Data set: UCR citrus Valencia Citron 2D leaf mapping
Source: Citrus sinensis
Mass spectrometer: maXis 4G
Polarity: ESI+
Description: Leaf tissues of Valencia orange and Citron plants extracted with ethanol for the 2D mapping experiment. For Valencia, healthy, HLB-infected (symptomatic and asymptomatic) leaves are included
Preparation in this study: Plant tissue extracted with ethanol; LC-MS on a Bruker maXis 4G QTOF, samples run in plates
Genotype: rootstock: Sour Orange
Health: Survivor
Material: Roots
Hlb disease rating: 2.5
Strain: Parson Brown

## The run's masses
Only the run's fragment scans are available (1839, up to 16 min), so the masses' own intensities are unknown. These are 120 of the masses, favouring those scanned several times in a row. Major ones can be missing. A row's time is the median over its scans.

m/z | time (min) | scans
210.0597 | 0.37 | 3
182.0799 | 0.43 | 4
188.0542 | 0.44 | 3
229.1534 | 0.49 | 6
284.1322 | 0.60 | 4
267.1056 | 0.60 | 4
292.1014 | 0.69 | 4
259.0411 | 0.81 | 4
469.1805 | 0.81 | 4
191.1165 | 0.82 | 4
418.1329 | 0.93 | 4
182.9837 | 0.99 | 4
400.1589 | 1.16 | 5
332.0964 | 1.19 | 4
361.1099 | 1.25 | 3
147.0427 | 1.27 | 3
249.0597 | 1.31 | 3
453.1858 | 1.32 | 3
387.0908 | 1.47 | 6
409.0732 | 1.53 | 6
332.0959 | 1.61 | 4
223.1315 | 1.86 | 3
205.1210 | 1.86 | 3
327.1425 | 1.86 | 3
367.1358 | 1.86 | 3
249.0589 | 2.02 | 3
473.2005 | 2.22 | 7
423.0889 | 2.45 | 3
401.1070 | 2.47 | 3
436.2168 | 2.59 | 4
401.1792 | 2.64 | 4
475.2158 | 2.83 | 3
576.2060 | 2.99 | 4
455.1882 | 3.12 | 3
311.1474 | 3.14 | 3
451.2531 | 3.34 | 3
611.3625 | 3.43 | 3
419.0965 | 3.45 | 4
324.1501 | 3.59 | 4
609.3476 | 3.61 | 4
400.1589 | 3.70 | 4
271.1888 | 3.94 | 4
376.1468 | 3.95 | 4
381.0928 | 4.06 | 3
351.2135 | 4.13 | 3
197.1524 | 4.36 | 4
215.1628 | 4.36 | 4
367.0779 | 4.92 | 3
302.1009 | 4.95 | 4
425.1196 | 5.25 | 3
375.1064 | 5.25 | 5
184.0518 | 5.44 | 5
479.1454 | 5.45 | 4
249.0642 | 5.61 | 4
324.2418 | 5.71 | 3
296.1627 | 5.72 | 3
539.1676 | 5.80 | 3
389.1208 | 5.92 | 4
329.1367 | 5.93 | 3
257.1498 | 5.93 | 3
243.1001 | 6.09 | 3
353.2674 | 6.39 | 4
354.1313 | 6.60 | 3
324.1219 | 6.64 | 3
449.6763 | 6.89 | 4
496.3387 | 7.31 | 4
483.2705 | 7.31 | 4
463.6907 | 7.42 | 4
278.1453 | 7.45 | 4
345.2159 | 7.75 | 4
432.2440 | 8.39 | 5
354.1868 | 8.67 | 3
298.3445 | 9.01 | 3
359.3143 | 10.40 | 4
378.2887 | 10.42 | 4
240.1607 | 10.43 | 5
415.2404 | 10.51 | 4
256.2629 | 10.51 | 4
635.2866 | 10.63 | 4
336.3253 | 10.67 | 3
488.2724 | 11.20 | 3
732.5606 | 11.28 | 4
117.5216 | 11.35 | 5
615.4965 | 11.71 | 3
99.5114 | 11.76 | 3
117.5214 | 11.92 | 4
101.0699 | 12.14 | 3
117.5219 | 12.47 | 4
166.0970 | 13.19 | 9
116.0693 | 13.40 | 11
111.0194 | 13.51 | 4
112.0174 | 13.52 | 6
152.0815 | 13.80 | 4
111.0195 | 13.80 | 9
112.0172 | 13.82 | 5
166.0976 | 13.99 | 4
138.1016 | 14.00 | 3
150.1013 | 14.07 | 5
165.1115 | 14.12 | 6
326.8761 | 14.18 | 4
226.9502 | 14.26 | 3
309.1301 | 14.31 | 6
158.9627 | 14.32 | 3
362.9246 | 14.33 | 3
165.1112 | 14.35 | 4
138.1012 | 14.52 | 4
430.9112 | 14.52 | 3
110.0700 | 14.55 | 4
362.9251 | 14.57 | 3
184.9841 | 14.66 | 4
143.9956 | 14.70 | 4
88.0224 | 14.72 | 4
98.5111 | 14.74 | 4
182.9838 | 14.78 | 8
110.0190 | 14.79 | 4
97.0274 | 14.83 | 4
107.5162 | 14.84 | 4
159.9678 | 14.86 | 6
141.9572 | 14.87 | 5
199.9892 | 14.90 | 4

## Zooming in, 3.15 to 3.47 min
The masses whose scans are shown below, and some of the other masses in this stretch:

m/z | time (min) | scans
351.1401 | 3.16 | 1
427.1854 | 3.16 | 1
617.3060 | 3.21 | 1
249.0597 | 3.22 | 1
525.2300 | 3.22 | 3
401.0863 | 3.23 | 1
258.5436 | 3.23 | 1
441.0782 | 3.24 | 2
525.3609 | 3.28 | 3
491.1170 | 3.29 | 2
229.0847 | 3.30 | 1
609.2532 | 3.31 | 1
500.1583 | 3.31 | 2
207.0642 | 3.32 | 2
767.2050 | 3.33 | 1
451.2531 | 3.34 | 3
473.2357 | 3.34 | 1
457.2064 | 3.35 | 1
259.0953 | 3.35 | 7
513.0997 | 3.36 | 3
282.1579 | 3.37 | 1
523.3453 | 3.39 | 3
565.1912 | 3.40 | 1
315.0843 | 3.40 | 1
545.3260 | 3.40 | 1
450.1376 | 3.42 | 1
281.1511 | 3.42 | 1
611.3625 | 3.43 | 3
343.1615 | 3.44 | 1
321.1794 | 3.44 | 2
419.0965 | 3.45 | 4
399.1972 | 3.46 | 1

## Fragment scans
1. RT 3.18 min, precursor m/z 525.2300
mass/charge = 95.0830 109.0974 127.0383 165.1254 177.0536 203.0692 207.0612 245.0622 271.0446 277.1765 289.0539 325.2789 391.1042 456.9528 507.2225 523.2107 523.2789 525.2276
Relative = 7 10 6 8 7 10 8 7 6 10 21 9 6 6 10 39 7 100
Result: Formula candidates: C23H39N2NaO8P+ 0.28.

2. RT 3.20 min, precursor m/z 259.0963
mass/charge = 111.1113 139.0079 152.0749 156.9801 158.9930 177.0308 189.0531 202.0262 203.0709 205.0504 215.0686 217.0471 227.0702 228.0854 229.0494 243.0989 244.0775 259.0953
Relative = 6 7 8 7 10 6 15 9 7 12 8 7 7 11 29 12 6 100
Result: Tentative composition C15H15O4+.

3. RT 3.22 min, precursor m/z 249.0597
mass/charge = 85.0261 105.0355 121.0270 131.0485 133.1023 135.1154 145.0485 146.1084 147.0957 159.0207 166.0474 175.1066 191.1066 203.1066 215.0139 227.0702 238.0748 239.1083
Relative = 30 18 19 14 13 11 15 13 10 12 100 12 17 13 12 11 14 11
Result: Tentative composition C9H13O8+. Possibly formed in the source. Much of the strong signal is not assigned to this ion.

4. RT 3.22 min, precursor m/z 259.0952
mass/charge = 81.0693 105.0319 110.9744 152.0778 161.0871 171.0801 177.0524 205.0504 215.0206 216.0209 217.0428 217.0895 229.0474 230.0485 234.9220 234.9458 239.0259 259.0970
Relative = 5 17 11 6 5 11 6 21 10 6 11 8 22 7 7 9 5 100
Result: Tentative composition C15H15O4+.

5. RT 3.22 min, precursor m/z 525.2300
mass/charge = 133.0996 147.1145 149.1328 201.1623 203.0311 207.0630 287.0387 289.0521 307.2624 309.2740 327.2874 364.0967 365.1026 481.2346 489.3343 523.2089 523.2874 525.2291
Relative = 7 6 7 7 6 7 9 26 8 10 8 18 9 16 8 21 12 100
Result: Tentative composition C24H38NaO11+. The call may need more than this one scan. (p = 0.62).
Peak assignments: 525.2291: precursor; 481.2346: C23H38NaO9+ loss of CO2; 307.2624: C20H35O2+; 287.0387: C11H11O9+; 201.1623: C15H21+; 133.0996: C10H13+

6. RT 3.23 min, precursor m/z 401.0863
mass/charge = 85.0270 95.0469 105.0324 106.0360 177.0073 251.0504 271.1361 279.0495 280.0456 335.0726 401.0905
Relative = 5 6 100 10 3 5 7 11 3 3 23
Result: Composition C20H17O9+; not identified further. Another ion of the same compound would help confirm this. (p = 0.95).
Peak assignments: 279.0495: C13H11O7+; 105.0324: C7H5O+; 95.0469: C6H7O+; 85.0270: C4H5O2+

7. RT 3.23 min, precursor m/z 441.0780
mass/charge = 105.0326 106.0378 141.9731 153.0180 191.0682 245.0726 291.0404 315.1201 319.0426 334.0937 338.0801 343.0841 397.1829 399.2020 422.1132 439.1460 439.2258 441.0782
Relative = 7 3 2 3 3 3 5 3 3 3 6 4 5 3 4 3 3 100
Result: Composition C20H18NaO10+; not identified further. Another ion of the same compound would help confirm this.

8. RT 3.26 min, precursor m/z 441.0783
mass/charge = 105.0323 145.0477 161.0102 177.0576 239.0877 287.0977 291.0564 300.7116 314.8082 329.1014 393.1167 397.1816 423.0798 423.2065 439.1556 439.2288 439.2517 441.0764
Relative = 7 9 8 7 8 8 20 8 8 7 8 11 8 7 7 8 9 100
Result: Composition C20H18NaO10+; not identified further. Another ion of the same compound would help confirm this.

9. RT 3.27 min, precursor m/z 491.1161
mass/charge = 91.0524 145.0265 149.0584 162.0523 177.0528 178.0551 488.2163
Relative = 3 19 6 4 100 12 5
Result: Ion C23H23O12+, likely [M+H]+ of C23H22O12; structure open. (p = 0.85).
Peak assignments: 177.0528: C10H9O3+; 149.0584: C9H9O2+; 145.0265: C9H5O2+

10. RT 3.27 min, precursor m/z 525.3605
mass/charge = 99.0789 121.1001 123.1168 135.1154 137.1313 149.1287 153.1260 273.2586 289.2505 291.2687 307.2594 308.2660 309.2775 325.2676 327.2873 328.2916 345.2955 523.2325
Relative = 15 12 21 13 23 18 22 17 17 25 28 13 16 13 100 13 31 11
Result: Ion C26H53O10+, likely [M+H]+ of C26H52O10; structure open. (p = 0.72).
Peak assignments: 345.2955: C20H41O4+; 327.2873: C20H39O3+; 153.1260: C10H17O+; 137.1313: C10H17+; 135.1154: C10H15+; 123.1168: C9H15+; 121.1001: C9H13+; 99.0789: C6H11O+

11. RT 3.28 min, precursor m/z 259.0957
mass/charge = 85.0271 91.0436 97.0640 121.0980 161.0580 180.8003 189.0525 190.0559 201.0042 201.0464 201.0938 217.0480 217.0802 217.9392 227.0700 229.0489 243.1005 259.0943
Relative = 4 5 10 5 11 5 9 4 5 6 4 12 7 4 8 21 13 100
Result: Composition C15H15O4+; not identified further.

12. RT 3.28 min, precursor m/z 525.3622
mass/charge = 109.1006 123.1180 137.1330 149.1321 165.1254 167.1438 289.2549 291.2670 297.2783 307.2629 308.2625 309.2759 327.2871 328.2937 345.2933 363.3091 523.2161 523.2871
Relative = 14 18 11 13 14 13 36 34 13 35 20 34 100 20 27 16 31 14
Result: Ion C26H53O10+, likely [M+H]+ of C26H52O10; structure open.

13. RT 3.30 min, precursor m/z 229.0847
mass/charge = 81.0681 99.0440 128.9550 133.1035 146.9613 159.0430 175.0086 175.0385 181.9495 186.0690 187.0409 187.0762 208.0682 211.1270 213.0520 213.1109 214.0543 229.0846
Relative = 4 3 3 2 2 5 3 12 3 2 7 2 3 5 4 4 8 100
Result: Tentative composition C14H13O3+.

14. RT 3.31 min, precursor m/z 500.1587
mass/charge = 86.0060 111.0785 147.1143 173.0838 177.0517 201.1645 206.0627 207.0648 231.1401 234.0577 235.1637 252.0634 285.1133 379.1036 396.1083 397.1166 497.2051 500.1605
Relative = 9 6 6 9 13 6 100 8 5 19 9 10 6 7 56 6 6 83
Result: Formula candidates: C26H25F3N3O2S+ 0.44.

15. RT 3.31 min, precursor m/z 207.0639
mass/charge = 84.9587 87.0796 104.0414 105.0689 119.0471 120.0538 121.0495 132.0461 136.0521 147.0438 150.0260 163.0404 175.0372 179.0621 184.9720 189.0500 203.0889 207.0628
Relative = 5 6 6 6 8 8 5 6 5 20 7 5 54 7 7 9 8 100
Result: Ion C11H11O4+, likely [M+H]+ of C11H10O4; structure open. (p = 0.87).
Peak assignments: 207.0628: precursor; 175.0372: C10H7O3+ loss of CH4O; 147.0438: C9H7O2+ loss of C2H4O2; 119.0471: C8H7O+ loss of C3H4O3; 105.0689: C8H9+

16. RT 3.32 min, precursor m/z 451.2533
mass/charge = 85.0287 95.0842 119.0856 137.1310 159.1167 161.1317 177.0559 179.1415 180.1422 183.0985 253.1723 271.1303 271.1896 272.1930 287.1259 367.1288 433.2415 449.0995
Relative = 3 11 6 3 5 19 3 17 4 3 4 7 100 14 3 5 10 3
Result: Ion C21H39O10+, likely [M+H]+ of C21H38O10; structure open. This scan alone may not settle the call. (p = 0.87).
Peak assignments: 433.2415: C21H37O9+ loss of H2O; 271.1896: C15H27O4+; 179.1415: C12H19O+; 161.1317: C12H17+; 159.1167: C12H15+; 119.0856: C9H11+; 95.0842: C7H11+

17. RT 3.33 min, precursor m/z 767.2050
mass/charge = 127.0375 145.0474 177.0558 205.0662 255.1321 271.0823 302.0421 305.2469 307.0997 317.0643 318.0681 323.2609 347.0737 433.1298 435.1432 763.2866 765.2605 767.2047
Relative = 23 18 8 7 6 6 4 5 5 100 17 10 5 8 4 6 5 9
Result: Ion C34H39O20+, likely [M+H]+ of C34H38O20; structure open. (p = 0.81).
Possible structures for C34H38O20 [M+H]+ (probability): COc1cc(-c2oc3cc(O)cc(O)c3c(=O)c2OC2OC(COC(=O)CC(C)(O)CC(=O)O)C(O)C(O)C2OC2OC(C)C(=O)C(O)C2O)ccc1O (in silico): 0.11; other: 0.89
Peak assignments: 767.2047: precursor; 433.1298: C18H25O12+; 347.0737: C17H15O8+; 317.0643: C16H13O7+; 307.0997: C12H19O9+; 145.0474: C6H9O4+; 127.0375: C6H7O3+

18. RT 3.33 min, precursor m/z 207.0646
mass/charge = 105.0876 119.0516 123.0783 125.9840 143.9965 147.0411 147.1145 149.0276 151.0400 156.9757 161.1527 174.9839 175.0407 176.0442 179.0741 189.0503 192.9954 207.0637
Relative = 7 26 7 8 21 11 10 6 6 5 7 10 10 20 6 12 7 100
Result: Tentative composition C11H11O4+.

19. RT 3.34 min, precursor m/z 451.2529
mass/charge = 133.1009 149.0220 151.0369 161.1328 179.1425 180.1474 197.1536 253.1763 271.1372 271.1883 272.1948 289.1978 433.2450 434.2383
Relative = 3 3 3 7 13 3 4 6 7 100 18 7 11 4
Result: Ion C21H39O10+, likely [M+H]+ of C21H38O10; structure open. This scan alone may not settle the call. (p = 0.90).
Peak assignments: 289.1978: C15H29O5+; 271.1883: C15H27O4+; 271.1372: C10H23O8+; 253.1763: C15H25O3+; 179.1425: C12H19O+

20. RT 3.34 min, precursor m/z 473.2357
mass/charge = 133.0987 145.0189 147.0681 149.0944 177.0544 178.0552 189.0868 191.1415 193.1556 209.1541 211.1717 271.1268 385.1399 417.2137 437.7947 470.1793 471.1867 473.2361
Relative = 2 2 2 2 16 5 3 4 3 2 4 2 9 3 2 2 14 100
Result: Elutes with scan 16, and together they fit one molecule, C21H38O10, as [M+H]+ there and [M+Na]+ here. Without that clue: No confident match or formula.

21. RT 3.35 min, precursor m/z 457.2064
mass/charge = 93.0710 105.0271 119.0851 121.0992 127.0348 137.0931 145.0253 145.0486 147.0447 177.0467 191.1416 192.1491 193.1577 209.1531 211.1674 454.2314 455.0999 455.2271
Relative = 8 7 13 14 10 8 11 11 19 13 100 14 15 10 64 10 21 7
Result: Tentative composition C22H33O10+. (p = 0.60).
Peak assignments: 211.1674: C13H23O2+; 209.1531: C13H21O2+; 193.1577: C13H21O+; 191.1416: C13H19O+; 145.0486: C6H9O4+; 121.0992: C9H13+; 119.0851: C9H11+

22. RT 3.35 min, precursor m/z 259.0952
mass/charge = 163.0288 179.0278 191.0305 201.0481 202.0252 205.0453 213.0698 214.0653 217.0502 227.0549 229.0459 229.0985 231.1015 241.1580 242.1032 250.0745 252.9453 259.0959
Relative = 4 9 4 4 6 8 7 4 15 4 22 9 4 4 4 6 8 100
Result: Composition C15H15O4+; not identified further.

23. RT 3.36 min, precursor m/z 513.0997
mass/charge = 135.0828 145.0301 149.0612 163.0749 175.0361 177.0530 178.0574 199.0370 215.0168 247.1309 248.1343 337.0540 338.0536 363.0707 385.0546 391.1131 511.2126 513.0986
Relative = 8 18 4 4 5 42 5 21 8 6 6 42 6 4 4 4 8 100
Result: Appears at about the same time as scan 9, and the two masses fit one molecule, C23H22O12, as [M+H]+ there and [M+Na]+ here. The ion is then C23H22NaO12+.
Peak assignments: 513.0986: precursor; 391.1131: C21H20NaO6+; 385.0546: C19H13O9+; 363.0707: C17H15O9+; 337.0540: C15H13O9+; 247.1309: C15H19O3+; 215.0168: C8H7O7+; 199.0370: C12H7O3+; 177.0530: C10H9O3+; 163.0749: C10H11O2+

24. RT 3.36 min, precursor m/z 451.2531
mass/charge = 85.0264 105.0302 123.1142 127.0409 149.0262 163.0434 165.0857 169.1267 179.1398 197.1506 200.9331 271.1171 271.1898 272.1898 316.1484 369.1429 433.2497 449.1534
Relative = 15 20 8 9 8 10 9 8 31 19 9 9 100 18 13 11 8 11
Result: Ion C21H39O10+, likely [M+H]+ of C21H38O10; structure open. This scan alone may not settle the call. (p = 0.91).
Peak assignments: 271.1898: C15H27O4+; 197.1506: C12H21O2+; 85.0264: C4H5O2+

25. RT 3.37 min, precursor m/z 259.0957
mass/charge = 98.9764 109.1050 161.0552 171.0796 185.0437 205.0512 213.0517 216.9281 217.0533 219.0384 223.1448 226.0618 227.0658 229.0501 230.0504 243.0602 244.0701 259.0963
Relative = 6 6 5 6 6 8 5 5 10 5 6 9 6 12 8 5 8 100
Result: Tentative composition C15H15O4+.

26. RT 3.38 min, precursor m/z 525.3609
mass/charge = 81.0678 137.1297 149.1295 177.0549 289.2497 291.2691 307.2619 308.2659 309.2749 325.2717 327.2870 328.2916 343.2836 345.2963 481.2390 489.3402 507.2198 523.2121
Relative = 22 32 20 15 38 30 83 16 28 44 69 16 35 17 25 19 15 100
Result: Ion C26H53O10+, likely [M+H]+ of C26H52O10; structure open. Much of the strong signal is not assigned to this ion.

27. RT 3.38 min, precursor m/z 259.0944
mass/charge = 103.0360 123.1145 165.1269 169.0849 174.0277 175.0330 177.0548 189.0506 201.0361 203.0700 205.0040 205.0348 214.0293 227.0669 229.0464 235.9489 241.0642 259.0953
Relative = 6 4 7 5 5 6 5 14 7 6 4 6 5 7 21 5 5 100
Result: Composition C15H15O4+; not identified further. This scan alone may not settle the call.

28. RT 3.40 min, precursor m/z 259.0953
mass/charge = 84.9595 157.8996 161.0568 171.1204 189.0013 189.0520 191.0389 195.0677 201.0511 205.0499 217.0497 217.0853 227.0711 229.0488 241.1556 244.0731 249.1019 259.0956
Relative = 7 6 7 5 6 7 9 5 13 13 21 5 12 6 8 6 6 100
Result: Ion C15H15O4+, likely [M+H]+ of C15H14O4; structure open.

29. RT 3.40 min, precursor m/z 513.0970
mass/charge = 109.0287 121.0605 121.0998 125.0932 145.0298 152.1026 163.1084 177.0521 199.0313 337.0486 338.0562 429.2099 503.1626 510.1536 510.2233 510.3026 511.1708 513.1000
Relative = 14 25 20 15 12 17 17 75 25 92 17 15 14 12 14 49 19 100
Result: Comes out with scan 9, and the two masses fit one molecule, C23H22O12, as [M+H]+ there and [M+Na]+ here. So this ion is probably C23H22NaO12+.

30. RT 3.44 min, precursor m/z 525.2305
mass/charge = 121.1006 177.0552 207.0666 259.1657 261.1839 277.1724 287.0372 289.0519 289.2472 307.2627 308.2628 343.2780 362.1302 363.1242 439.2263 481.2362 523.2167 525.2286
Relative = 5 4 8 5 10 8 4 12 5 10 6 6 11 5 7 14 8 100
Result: Neutral losses: CO2 to 481.2362, C3H2O3 to 439.2263. Small ions: 121.1006 C9H13+.

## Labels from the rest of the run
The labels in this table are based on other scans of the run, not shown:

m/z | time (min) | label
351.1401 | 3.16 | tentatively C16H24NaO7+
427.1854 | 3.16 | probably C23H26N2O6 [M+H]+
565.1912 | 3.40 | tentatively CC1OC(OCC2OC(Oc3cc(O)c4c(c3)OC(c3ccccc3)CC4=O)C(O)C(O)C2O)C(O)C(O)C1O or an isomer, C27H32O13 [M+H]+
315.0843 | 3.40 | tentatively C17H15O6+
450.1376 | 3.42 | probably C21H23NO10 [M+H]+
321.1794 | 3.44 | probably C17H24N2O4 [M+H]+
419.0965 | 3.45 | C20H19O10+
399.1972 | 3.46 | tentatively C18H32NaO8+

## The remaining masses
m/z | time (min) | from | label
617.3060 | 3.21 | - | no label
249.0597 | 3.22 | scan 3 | tentatively C9H13O8+ (the spectrum may be mixed)
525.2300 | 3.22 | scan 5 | tentatively C24H38NaO11+
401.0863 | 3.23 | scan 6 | probably C20H17O9+
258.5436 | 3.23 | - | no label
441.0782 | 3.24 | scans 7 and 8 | probably C20H18NaO10+
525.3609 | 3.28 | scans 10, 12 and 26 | probably C26H52O10 [M+H]+
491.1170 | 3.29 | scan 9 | probably C23H22O12 [M+H]+
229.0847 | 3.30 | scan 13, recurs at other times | tentatively C14H13O3+ (perhaps background, or a peak's tail)
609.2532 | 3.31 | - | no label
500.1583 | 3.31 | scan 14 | no label
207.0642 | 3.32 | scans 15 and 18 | probably C11H10O4 [M+H]+
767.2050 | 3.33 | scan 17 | probably C34H38O20 [M+H]+
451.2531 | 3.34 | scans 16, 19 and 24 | probably C21H38O10 [M+H]+
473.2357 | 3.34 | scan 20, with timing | probably [M+Na]+ of the molecule that gives 451.2531 (C21H38O10)
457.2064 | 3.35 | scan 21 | tentatively C22H33O10+
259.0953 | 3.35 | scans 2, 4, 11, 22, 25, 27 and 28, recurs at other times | probably C15H14O4 [M+H]+ (perhaps background, or a peak's tail)
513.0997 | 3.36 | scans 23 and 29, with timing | probably [M+Na]+ of the molecule that gives 491.1170 (C23H22O12)
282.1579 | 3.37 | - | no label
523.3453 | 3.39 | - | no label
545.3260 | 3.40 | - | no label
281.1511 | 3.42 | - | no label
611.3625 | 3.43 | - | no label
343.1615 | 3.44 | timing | probably [M+Na]+ of the molecule that gives 321.1794 (C17H24N2O4)

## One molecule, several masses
- At 3.29 min, 2 masses probably come from one molecule, C23H22O12: 491.1170 [M+H]+ and 513.0997 [M+Na]+.
- At 3.34 min, 2 masses probably come from one molecule, C21H38O10: 451.2531 [M+H]+ and 473.2357 [M+Na]+.
- At 3.44 min, 2 masses probably come from one molecule, C17H24N2O4: 321.1794 [M+H]+ and 343.1615 [M+Na]+.